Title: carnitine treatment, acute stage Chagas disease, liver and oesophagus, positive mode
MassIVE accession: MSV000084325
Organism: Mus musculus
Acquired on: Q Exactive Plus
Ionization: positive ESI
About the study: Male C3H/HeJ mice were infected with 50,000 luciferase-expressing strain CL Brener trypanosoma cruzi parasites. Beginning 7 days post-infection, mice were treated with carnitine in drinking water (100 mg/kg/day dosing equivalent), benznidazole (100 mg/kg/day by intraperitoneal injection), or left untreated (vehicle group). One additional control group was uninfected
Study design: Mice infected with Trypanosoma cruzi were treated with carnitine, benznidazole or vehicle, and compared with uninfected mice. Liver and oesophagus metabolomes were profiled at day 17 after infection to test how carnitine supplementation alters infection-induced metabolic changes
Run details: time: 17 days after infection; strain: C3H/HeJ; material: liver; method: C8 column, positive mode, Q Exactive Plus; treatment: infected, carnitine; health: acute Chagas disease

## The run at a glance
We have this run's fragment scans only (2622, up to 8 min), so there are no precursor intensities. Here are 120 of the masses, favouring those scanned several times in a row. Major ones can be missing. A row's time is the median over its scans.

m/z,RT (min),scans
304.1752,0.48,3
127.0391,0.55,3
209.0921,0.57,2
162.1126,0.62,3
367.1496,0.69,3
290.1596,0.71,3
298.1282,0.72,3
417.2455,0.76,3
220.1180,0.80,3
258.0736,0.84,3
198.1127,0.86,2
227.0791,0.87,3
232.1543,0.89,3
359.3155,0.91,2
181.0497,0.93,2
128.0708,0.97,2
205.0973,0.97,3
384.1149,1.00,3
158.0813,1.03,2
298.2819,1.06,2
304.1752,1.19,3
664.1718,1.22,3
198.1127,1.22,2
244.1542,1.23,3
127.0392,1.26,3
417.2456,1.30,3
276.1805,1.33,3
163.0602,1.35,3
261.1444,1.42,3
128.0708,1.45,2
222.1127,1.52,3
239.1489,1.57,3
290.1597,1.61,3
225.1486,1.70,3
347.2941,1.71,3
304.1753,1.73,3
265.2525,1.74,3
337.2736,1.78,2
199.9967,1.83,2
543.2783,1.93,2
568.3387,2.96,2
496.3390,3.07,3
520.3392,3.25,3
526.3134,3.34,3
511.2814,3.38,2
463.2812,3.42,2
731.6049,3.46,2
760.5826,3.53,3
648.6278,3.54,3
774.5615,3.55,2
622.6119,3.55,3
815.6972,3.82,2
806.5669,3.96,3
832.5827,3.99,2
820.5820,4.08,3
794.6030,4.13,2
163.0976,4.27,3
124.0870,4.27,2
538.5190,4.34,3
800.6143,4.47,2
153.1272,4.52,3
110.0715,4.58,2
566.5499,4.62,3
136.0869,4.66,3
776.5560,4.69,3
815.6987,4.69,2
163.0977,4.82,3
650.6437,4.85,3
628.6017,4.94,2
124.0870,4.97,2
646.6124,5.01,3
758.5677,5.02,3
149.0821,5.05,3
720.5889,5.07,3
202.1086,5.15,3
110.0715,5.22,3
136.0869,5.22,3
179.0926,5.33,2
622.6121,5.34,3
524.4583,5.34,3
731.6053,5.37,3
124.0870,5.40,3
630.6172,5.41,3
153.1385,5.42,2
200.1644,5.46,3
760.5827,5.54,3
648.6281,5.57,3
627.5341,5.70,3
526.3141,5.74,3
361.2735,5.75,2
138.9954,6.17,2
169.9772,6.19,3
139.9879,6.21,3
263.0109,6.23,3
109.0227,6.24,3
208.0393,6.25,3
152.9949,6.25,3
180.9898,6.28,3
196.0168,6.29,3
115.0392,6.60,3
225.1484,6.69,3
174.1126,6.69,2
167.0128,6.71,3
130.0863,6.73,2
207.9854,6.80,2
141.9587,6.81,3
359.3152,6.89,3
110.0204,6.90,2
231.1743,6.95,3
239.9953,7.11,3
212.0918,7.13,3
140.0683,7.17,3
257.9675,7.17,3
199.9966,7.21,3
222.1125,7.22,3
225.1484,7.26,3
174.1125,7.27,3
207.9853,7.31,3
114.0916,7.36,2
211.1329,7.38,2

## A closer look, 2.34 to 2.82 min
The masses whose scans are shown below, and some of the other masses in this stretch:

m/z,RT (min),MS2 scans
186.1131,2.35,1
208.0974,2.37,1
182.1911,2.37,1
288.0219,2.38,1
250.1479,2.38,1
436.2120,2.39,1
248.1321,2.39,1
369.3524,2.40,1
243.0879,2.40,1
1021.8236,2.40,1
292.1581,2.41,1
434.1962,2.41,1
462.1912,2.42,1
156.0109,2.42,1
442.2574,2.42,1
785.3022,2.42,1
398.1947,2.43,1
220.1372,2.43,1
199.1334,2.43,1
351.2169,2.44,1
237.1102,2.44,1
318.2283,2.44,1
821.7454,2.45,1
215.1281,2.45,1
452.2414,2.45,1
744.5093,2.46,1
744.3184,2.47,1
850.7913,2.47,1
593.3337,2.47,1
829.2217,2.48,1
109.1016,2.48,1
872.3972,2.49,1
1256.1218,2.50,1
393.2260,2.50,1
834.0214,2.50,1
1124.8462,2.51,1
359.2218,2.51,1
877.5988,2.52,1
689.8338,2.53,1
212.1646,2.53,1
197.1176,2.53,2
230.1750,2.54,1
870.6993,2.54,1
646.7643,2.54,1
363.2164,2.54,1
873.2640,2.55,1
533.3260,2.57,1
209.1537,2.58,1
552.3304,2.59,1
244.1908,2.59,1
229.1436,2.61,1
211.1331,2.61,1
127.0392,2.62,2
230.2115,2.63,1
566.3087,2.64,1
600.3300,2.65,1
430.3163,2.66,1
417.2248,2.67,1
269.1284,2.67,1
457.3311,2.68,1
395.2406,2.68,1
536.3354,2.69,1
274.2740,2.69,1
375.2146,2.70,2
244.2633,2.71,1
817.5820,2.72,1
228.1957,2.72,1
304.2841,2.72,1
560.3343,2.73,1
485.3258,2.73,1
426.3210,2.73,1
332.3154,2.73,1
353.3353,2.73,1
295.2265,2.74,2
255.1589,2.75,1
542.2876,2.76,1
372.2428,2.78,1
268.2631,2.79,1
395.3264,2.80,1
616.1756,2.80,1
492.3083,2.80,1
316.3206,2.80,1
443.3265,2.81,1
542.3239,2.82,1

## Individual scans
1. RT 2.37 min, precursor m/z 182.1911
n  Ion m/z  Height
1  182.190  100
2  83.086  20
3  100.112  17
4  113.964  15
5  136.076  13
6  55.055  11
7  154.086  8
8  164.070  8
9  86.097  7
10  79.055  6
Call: Best ion formula, uncertain: C12H24N+.

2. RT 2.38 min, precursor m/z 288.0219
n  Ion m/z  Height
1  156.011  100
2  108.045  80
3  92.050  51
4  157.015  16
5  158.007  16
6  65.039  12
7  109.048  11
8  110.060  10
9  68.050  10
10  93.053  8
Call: Small ions: 108.045 C6H6NO+, 68.050 C4H6N+, 65.039 C5H5+.

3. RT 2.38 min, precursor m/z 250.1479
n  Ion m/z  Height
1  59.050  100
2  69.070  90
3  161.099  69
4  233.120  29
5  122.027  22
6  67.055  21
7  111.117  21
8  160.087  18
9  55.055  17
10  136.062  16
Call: C11H24NO3S+; most likely C11H23NO3S as [M+H]+. No structure assigned. Class: Carboxylic acids and derivatives.
Chance of each structure for C11H23NO3S [M+H]+:
  12% 2-amino-3-(8-hydroxyoctylsulfanyl)propanoic acid, NC(CSCCCCCCCCO)C(=O)O
  5% CCCCCC(O)CCSCC(N)C(=O)O (in silico)
  3% CCCCCCC(O)CSCC(N)C(=O)O (in silico)
  80% none of these
Annotated peaks:
  m/z 55.055 C4H7+
  m/z 59.050 C3H7O+
  m/z 67.055 C5H7+
  m/z 69.070 C5H9+
  m/z 111.117 C8H15+
  m/z 122.027 C3H8NO2S+
  m/z 161.099 C8H17OS+ (C3H7NO2 lost)

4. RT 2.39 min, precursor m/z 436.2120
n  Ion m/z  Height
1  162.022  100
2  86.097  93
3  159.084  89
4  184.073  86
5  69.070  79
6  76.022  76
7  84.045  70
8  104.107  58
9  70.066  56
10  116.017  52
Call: Formula candidates: C21H35NNaO5S+, score 0.09. Small ions: 104.107 C5H14NO+, 86.097 C5H12N+, 84.045 C4H6NO+, 70.066 C4H8N+, 69.070 C5H9+. Often a marker: 104.107 (choline), 84.045 (glutamate or glutamine fragment), 70.066 (proline immonium); isomers are possible.

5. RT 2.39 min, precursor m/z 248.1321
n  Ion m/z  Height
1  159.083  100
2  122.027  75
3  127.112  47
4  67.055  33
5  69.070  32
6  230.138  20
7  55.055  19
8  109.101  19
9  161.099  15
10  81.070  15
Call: C11H22NO3S+; most likely C11H21NO3S as [M+H]+. No structure assigned. Class: Carboxylic acids and derivatives.
Chance of each structure for C11H21NO3S [M+H]+:
  16% CCCCCC(=O)CCSCC(N)C(=O)O (in silico)
  84% none of these
Annotated peaks:
  m/z 55.055 C4H7+
  m/z 67.055 C5H7+
  m/z 69.070 C5H9+
  m/z 81.070 C6H9+
  m/z 109.101 C8H13+
  m/z 122.027 C3H8NO2S+
  m/z 127.112 C8H15O+
  m/z 161.099 C8H17OS+ (C3H5NO2 lost)

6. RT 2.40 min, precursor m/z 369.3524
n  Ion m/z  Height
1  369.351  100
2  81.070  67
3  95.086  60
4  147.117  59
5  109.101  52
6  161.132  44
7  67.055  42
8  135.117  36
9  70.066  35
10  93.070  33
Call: Small ions: 161.132 C12H17+, 147.117 C11H15+, 135.117 C10H15+, 109.101 C8H13+, 95.086 C7H11+, 93.070 C7H9+, 81.070 C6H9+, 70.066 C4H8N+, 67.055 C5H7+. Often a marker: 70.066 (proline immonium); isomers are possible.

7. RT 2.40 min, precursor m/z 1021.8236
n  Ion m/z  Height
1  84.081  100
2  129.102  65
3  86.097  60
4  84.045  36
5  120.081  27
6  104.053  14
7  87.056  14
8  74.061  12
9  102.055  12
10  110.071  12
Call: Small ions: 120.081 C8H10N+, 110.071 C5H8N3+, 102.055 C4H8NO2+, 87.056 C3H7N2O+, 86.097 C5H12N+, 84.081 C5H10N+, 84.045 C4H6NO+, 74.061 C3H8NO+. Often a marker: 120.081 (phenylalanine immonium), 86.097 (leucine or isoleucine immonium), 84.081 (lysine or pipecolate immonium); isomers are possible.

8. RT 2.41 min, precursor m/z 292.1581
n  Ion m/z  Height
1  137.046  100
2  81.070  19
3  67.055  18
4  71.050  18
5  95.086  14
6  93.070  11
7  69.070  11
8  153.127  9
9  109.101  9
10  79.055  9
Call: Small ions: 109.101 C8H13+, 95.086 C7H11+, 93.070 C7H9+, 81.070 C6H9+, 79.055 C6H7+, 71.050 C4H7O+, 69.070 C5H9+, 67.055 C5H7+.

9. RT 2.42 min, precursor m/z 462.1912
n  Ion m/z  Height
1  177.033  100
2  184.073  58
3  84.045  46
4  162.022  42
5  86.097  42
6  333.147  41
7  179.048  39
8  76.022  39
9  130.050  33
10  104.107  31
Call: Formula candidates: C19H32N3O8S+, score 0.14. Small ions: 130.050 C5H8NO3+, 104.107 C5H14NO+, 86.097 C5H12N+, 84.045 C4H6NO+. Often a marker: 104.107 (choline), 84.045 (glutamate or glutamine fragment); isomers are possible.

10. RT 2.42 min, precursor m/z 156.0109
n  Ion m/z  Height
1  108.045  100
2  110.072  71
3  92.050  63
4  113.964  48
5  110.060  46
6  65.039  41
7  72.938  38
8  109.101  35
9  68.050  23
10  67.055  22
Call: [M+H-H2O]+ of C6H7NO3S, probably Sulfanilic acid, Nc1ccc(S(=O)(=O)O)cc1. Much of the strong signal is not assigned to this ion.

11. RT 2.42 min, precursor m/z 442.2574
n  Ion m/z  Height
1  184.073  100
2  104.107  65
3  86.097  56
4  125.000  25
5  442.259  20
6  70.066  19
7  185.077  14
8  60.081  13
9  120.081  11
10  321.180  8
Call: A weak lead: LPC 11:0;O, C19H40NO8P, [M+H]+. A better scan would help confirm this.
Annotated peaks:
  m/z 60.081 C3H10N+
  m/z 70.066 C4H8N+
  m/z 86.097 C5H12N+
  m/z 104.107 C5H14NO+
  m/z 120.081 C8H10N+
  m/z 125.000 C2H6O4P+
  m/z 184.073 C5H15NO4P+
  m/z 442.259 C19H41NO8P+ (precursor)

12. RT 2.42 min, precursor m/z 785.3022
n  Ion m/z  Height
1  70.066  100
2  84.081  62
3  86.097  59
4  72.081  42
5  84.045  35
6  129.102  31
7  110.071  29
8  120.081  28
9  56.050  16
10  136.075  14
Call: Small ions: 120.081 C8H10N+, 110.071 C5H8N3+, 86.097 C5H12N+, 84.081 C5H10N+, 84.045 C4H6NO+, 72.081 C4H10N+, 70.066 C4H8N+, 56.050 C3H6N+. Often a marker: 120.081 (phenylalanine immonium), 110.071 (histidine immonium), 86.097 (leucine or isoleucine immonium); isomers are possible.

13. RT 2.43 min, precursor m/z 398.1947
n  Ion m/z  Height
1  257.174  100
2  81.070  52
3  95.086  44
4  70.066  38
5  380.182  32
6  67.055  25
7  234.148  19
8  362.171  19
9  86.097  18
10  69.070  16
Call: Small ions: 95.086 C7H11+, 86.097 C5H12N+, 81.070 C6H9+, 70.066 C4H8N+, 69.070 C5H9+, 67.055 C5H7+. Often a marker: 70.066 (proline immonium); isomers are possible.

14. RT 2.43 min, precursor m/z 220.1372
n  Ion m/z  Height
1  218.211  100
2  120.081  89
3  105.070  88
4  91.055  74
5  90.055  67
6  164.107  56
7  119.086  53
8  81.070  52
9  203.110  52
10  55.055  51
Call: Small ions: 90.055 C3H8NO2+, 55.055 C4H7+.

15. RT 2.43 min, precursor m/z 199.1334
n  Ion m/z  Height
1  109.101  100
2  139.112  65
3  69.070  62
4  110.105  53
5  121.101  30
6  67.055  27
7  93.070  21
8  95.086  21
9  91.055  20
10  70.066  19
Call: Neutral losses: C2H4O2 to 139.112. Small ions: 121.101 C9H13+, 109.101 C8H13+, 95.086 C7H11+, 93.070 C7H9+, 69.070 C5H9+, 67.055 C5H7+.

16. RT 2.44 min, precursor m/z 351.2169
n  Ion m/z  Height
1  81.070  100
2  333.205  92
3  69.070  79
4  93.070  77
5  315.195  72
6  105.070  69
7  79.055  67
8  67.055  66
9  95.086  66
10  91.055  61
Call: Small ions: 105.070 C8H9+, 95.086 C7H11+, 93.070 C7H9+, 91.055 C7H7+, 81.070 C6H9+, 79.055 C6H7+, 69.070 C5H9+, 67.055 C5H7+. Often a marker: 91.055 (benzyl or tropylium); isomers are possible.

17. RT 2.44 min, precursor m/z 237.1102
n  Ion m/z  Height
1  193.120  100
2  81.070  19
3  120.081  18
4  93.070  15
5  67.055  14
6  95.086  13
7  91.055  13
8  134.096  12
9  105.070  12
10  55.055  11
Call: Small ions: 134.096 C9H12N+, 120.081 C8H10N+, 95.086 C7H11+, 93.070 C7H9+, 81.070 C6H9+, 67.055 C5H7+, 55.055 C4H7+. Often a marker: 120.081 (phenylalanine immonium); isomers are possible.

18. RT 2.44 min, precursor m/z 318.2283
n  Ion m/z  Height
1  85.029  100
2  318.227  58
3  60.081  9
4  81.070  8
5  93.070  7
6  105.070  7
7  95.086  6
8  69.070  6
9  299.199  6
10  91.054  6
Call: Fragments are those of a acylcarnitine. Mass fits CAR 9:0;O, C16H31NO5, as [M+H]+. The places of the oxygens and of any double bond are not determined.
Annotated peaks:
  m/z 60.081 C3H10N+
  m/z 69.070 C5H9+
  m/z 81.070 C6H9+
  m/z 85.029 C4H5O2+
  m/z 91.054 C7H7+
  m/z 93.070 C7H9+
  m/z 95.086 C7H11+
  m/z 105.070 C8H9+
  m/z 318.227 C16H32NO5+ (precursor)

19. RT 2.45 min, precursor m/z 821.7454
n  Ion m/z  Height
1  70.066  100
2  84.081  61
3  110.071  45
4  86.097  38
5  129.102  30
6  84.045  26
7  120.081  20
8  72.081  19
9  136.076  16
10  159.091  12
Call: Small ions: 159.091 C10H11N2+, 120.081 C8H10N+, 110.071 C5H8N3+, 86.097 C5H12N+, 84.081 C5H10N+, 84.045 C4H6NO+, 72.081 C4H10N+, 70.066 C4H8N+. Often a marker: 120.081 (phenylalanine immonium), 110.071 (histidine immonium), 86.097 (leucine or isoleucine immonium); isomers are possible.

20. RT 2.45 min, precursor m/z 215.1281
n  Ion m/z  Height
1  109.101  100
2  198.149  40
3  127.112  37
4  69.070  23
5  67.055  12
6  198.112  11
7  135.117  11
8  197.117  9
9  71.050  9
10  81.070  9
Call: C11H19O4+; most likely C11H18O4 as [M+H]+. No structure assigned.
Annotated peaks:
  m/z 67.055 C5H7+
  m/z 69.070 C5H9+
  m/z 71.050 C4H7O+
  m/z 81.070 C6H9+
  m/z 109.101 C8H13+
  m/z 127.112 C8H15O+ (C3H4O3 lost)
  m/z 135.117 C10H15+ (CH4O4 lost)
  m/z 197.117 C11H17O3+ (H2O lost)

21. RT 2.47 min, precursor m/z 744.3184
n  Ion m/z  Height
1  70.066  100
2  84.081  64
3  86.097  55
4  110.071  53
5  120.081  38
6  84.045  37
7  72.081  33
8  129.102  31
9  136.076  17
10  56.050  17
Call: Small ions: 120.081 C8H10N+, 110.071 C5H8N3+, 86.097 C5H12N+, 84.081 C5H10N+, 84.045 C4H6NO+, 72.081 C4H10N+, 70.066 C4H8N+, 56.050 C3H6N+. Often a marker: 120.081 (phenylalanine immonium), 110.071 (histidine immonium), 86.097 (leucine or isoleucine immonium); isomers are possible.

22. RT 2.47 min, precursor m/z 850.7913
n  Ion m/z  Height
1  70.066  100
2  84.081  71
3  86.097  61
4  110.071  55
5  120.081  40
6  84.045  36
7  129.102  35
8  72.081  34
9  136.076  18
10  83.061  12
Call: Small ions: 120.081 C8H10N+, 110.071 C5H8N3+, 86.097 C5H12N+, 84.081 C5H10N+, 84.045 C4H6NO+, 83.061 C4H7N2+, 72.081 C4H10N+, 70.066 C4H8N+. Often a marker: 120.081 (phenylalanine immonium), 110.071 (histidine immonium), 86.097 (leucine or isoleucine immonium); isomers are possible.

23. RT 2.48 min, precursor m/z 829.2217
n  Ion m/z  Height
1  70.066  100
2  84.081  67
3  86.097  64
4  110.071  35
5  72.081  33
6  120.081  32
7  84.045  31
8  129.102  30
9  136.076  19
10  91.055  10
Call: Small ions: 120.081 C8H10N+, 110.071 C5H8N3+, 91.055 C7H7+, 86.097 C5H12N+, 84.081 C5H10N+, 84.045 C4H6NO+, 72.081 C4H10N+, 70.066 C4H8N+. Often a marker: 120.081 (phenylalanine immonium), 110.071 (histidine immonium), 86.097 (leucine or isoleucine immonium); isomers are possible.

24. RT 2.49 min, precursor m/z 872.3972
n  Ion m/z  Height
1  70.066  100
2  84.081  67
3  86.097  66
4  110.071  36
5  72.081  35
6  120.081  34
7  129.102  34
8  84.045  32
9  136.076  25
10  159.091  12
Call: Small ions: 159.091 C10H11N2+, 120.081 C8H10N+, 110.071 C5H8N3+, 86.097 C5H12N+, 84.081 C5H10N+, 84.045 C4H6NO+, 72.081 C4H10N+, 70.066 C4H8N+. Often a marker: 120.081 (phenylalanine immonium), 110.071 (histidine immonium), 86.097 (leucine or isoleucine immonium); isomers are possible.

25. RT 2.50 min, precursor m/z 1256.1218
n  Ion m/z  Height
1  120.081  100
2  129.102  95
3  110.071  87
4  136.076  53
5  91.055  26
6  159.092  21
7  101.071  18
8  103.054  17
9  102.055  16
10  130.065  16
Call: Small ions: 159.092 C10H11N2+, 130.065 C9H8N+, 120.081 C8H10N+, 110.071 C5H8N3+, 103.054 C8H7+, 102.055 C4H8NO2+, 101.071 C4H9N2O+, 91.055 C7H7+. Often a marker: 159.092 (tryptophan immonium), 130.065 (indole methylene), 120.081 (phenylalanine immonium); isomers are possible.

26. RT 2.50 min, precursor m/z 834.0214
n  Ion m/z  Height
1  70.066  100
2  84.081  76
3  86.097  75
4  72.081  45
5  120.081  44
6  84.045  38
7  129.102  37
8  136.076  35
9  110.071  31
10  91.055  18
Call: Small ions: 120.081 C8H10N+, 110.071 C5H8N3+, 91.055 C7H7+, 86.097 C5H12N+, 84.081 C5H10N+, 84.045 C4H6NO+, 72.081 C4H10N+, 70.066 C4H8N+. Often a marker: 120.081 (phenylalanine immonium), 110.071 (histidine immonium), 91.055 (benzyl or tropylium); isomers are possible.

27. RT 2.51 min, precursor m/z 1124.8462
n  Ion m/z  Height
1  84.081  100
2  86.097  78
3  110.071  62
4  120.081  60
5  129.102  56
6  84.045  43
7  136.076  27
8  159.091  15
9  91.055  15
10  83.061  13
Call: Small ions: 159.091 C10H11N2+, 120.081 C8H10N+, 110.071 C5H8N3+, 91.055 C7H7+, 86.097 C5H12N+, 84.081 C5H10N+, 84.045 C4H6NO+, 83.061 C4H7N2+. Often a marker: 159.091 (tryptophan immonium), 120.081 (phenylalanine immonium), 110.071 (histidine immonium); isomers are possible.

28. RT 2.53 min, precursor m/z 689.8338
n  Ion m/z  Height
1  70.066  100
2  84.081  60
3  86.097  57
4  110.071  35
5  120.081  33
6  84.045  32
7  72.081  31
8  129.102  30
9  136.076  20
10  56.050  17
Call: Small ions: 120.081 C8H10N+, 110.071 C5H8N3+, 86.097 C5H12N+, 84.081 C5H10N+, 84.045 C4H6NO+, 72.081 C4H10N+, 70.066 C4H8N+, 56.050 C3H6N+. Often a marker: 120.081 (phenylalanine immonium), 110.071 (histidine immonium), 86.097 (leucine or isoleucine immonium); isomers are possible.

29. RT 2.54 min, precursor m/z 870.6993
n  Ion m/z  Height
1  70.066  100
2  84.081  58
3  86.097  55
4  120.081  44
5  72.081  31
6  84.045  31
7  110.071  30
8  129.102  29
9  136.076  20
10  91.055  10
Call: Small ions: 120.081 C8H10N+, 110.071 C5H8N3+, 91.055 C7H7+, 86.097 C5H12N+, 84.081 C5H10N+, 84.045 C4H6NO+, 72.081 C4H10N+, 70.066 C4H8N+. Often a marker: 120.081 (phenylalanine immonium), 110.071 (histidine immonium), 86.097 (leucine or isoleucine immonium); isomers are possible.

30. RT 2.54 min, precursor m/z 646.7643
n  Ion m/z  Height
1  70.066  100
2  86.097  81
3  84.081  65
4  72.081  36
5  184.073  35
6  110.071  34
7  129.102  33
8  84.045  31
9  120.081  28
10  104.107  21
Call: Small ions: 120.081 C8H10N+, 110.071 C5H8N3+, 104.107 C5H14NO+, 86.097 C5H12N+, 84.081 C5H10N+, 84.045 C4H6NO+, 72.081 C4H10N+, 70.066 C4H8N+. Often a marker: 120.081 (phenylalanine immonium), 110.071 (histidine immonium), 104.107 (choline); isomers are possible.

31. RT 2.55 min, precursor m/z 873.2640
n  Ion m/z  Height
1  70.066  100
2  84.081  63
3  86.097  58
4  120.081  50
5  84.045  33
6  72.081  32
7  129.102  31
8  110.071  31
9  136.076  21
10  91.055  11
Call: Small ions: 120.081 C8H10N+, 110.071 C5H8N3+, 91.055 C7H7+, 86.097 C5H12N+, 84.081 C5H10N+, 84.045 C4H6NO+, 72.081 C4H10N+, 70.066 C4H8N+. Often a marker: 120.081 (phenylalanine immonium), 110.071 (histidine immonium), 86.097 (leucine or isoleucine immonium); isomers are possible.

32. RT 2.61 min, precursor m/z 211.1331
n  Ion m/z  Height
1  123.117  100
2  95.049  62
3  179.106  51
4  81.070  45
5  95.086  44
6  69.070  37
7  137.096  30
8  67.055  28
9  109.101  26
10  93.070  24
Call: Neutral losses: CH4O to 179.106. Small ions: 123.117 C9H15+, 109.101 C8H13+, 95.086 C7H11+, 95.049 C6H7O+, 93.070 C7H9+, 81.070 C6H9+, 69.070 C5H9+, 67.055 C5H7+.

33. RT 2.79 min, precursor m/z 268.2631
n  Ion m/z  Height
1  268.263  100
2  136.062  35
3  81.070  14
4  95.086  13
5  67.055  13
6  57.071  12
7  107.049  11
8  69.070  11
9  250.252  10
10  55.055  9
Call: Composition C17H34NO+; not identified further.
Annotated peaks:
  m/z 55.055 C4H7+
  m/z 57.071 C4H9+
  m/z 67.055 C5H7+
  m/z 69.070 C5H9+
  m/z 81.070 C6H9+
  m/z 95.086 C7H11+
  m/z 250.252 C17H32N+ (H2O lost)
  m/z 268.263 C17H34NO+ (precursor)

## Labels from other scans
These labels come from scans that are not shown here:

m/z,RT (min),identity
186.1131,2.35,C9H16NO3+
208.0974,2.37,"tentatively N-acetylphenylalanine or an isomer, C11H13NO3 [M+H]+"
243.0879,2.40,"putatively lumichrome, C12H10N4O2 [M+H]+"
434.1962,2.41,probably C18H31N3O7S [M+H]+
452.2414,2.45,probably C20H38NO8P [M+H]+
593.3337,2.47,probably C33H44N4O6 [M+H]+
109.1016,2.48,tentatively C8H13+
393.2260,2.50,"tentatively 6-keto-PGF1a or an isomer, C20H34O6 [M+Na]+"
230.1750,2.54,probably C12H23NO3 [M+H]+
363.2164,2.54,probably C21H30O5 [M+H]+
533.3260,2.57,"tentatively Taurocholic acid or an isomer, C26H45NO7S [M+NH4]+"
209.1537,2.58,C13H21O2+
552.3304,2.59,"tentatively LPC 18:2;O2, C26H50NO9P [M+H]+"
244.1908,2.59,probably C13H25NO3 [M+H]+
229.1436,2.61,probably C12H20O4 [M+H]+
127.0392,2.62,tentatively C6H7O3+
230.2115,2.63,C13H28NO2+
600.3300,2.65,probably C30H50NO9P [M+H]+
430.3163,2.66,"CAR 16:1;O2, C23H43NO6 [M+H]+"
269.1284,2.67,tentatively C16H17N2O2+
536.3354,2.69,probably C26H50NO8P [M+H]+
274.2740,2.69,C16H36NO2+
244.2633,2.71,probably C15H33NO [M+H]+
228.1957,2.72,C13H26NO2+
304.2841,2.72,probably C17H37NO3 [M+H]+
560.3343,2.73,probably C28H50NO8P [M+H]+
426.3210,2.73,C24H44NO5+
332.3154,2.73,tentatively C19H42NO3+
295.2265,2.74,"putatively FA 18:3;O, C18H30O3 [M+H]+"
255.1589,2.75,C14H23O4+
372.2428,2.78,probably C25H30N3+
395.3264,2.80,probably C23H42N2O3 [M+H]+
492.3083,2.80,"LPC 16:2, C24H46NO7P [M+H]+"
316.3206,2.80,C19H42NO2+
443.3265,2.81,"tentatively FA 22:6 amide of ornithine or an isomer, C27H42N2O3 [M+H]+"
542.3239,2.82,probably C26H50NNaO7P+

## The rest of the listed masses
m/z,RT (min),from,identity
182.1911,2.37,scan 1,tentatively C12H24N+
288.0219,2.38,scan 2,unassigned
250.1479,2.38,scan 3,probably C11H23NO3S [M+H]+
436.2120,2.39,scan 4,unassigned
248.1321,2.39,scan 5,probably C11H21NO3S [M+H]+
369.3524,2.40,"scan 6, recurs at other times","unassigned (perhaps background, or a peak's tail)"
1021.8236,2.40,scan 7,unassigned
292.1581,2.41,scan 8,unassigned
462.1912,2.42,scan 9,unassigned
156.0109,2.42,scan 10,"likely Sulfanilic acid, C6H7NO3S [M+H-H2O]+ (the spectrum may be mixed), usually a lab contaminant"
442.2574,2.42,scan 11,"tentatively LPC 11:0;O, C19H40NO8P [M+H]+"
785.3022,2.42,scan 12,unassigned
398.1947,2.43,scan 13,unassigned
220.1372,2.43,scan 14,unassigned
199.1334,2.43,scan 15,unassigned
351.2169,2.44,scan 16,unassigned
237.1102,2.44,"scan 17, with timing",probably [M+Na]+ of the molecule that gives 215.1281 (C11H18O4)
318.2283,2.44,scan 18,"CAR 9:0;O, C16H31NO5 [M+H]+"
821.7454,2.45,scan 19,unassigned
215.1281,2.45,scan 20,probably C11H18O4 [M+H]+
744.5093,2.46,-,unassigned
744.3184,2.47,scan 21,unassigned
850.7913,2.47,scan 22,unassigned
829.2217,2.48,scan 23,unassigned
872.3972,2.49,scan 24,unassigned
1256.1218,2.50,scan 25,unassigned
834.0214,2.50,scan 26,unassigned
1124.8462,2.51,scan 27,unassigned
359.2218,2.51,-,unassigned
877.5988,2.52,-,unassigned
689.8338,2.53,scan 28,unassigned
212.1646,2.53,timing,probably [M+H-H2O]+ of the molecule that gives 230.1750 (C12H23NO3)
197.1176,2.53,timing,probably [M+H-H2O]+ of the molecule that gives 215.1281 (C11H18O4)
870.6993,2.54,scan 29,unassigned
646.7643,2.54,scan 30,unassigned
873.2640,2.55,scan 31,unassigned
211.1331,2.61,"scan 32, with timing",probably [M+H-H2O]+ of the molecule that gives 229.1436 (C12H20O4)
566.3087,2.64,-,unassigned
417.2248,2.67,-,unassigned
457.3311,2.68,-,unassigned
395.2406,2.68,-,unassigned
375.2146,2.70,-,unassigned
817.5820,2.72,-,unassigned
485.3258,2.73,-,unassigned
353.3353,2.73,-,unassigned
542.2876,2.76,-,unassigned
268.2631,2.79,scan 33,C17H34NO+
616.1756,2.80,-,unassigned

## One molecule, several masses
- At 2.45 min, 3 masses probably come from one molecule, C11H18O4: 215.1281 [M+H]+, 237.1102 [M+Na]+ and 197.1176 [M+H-H2O]+.
- At 2.54 min, 2 masses probably come from one molecule, C12H23NO3: 230.1750 [M+H]+ and 212.1646 [M+H-H2O]+.
- At 2.61 min, 2 masses probably come from one molecule, C12H20O4: 229.1436 [M+H]+ and 211.1331 [M+H-H2O]+.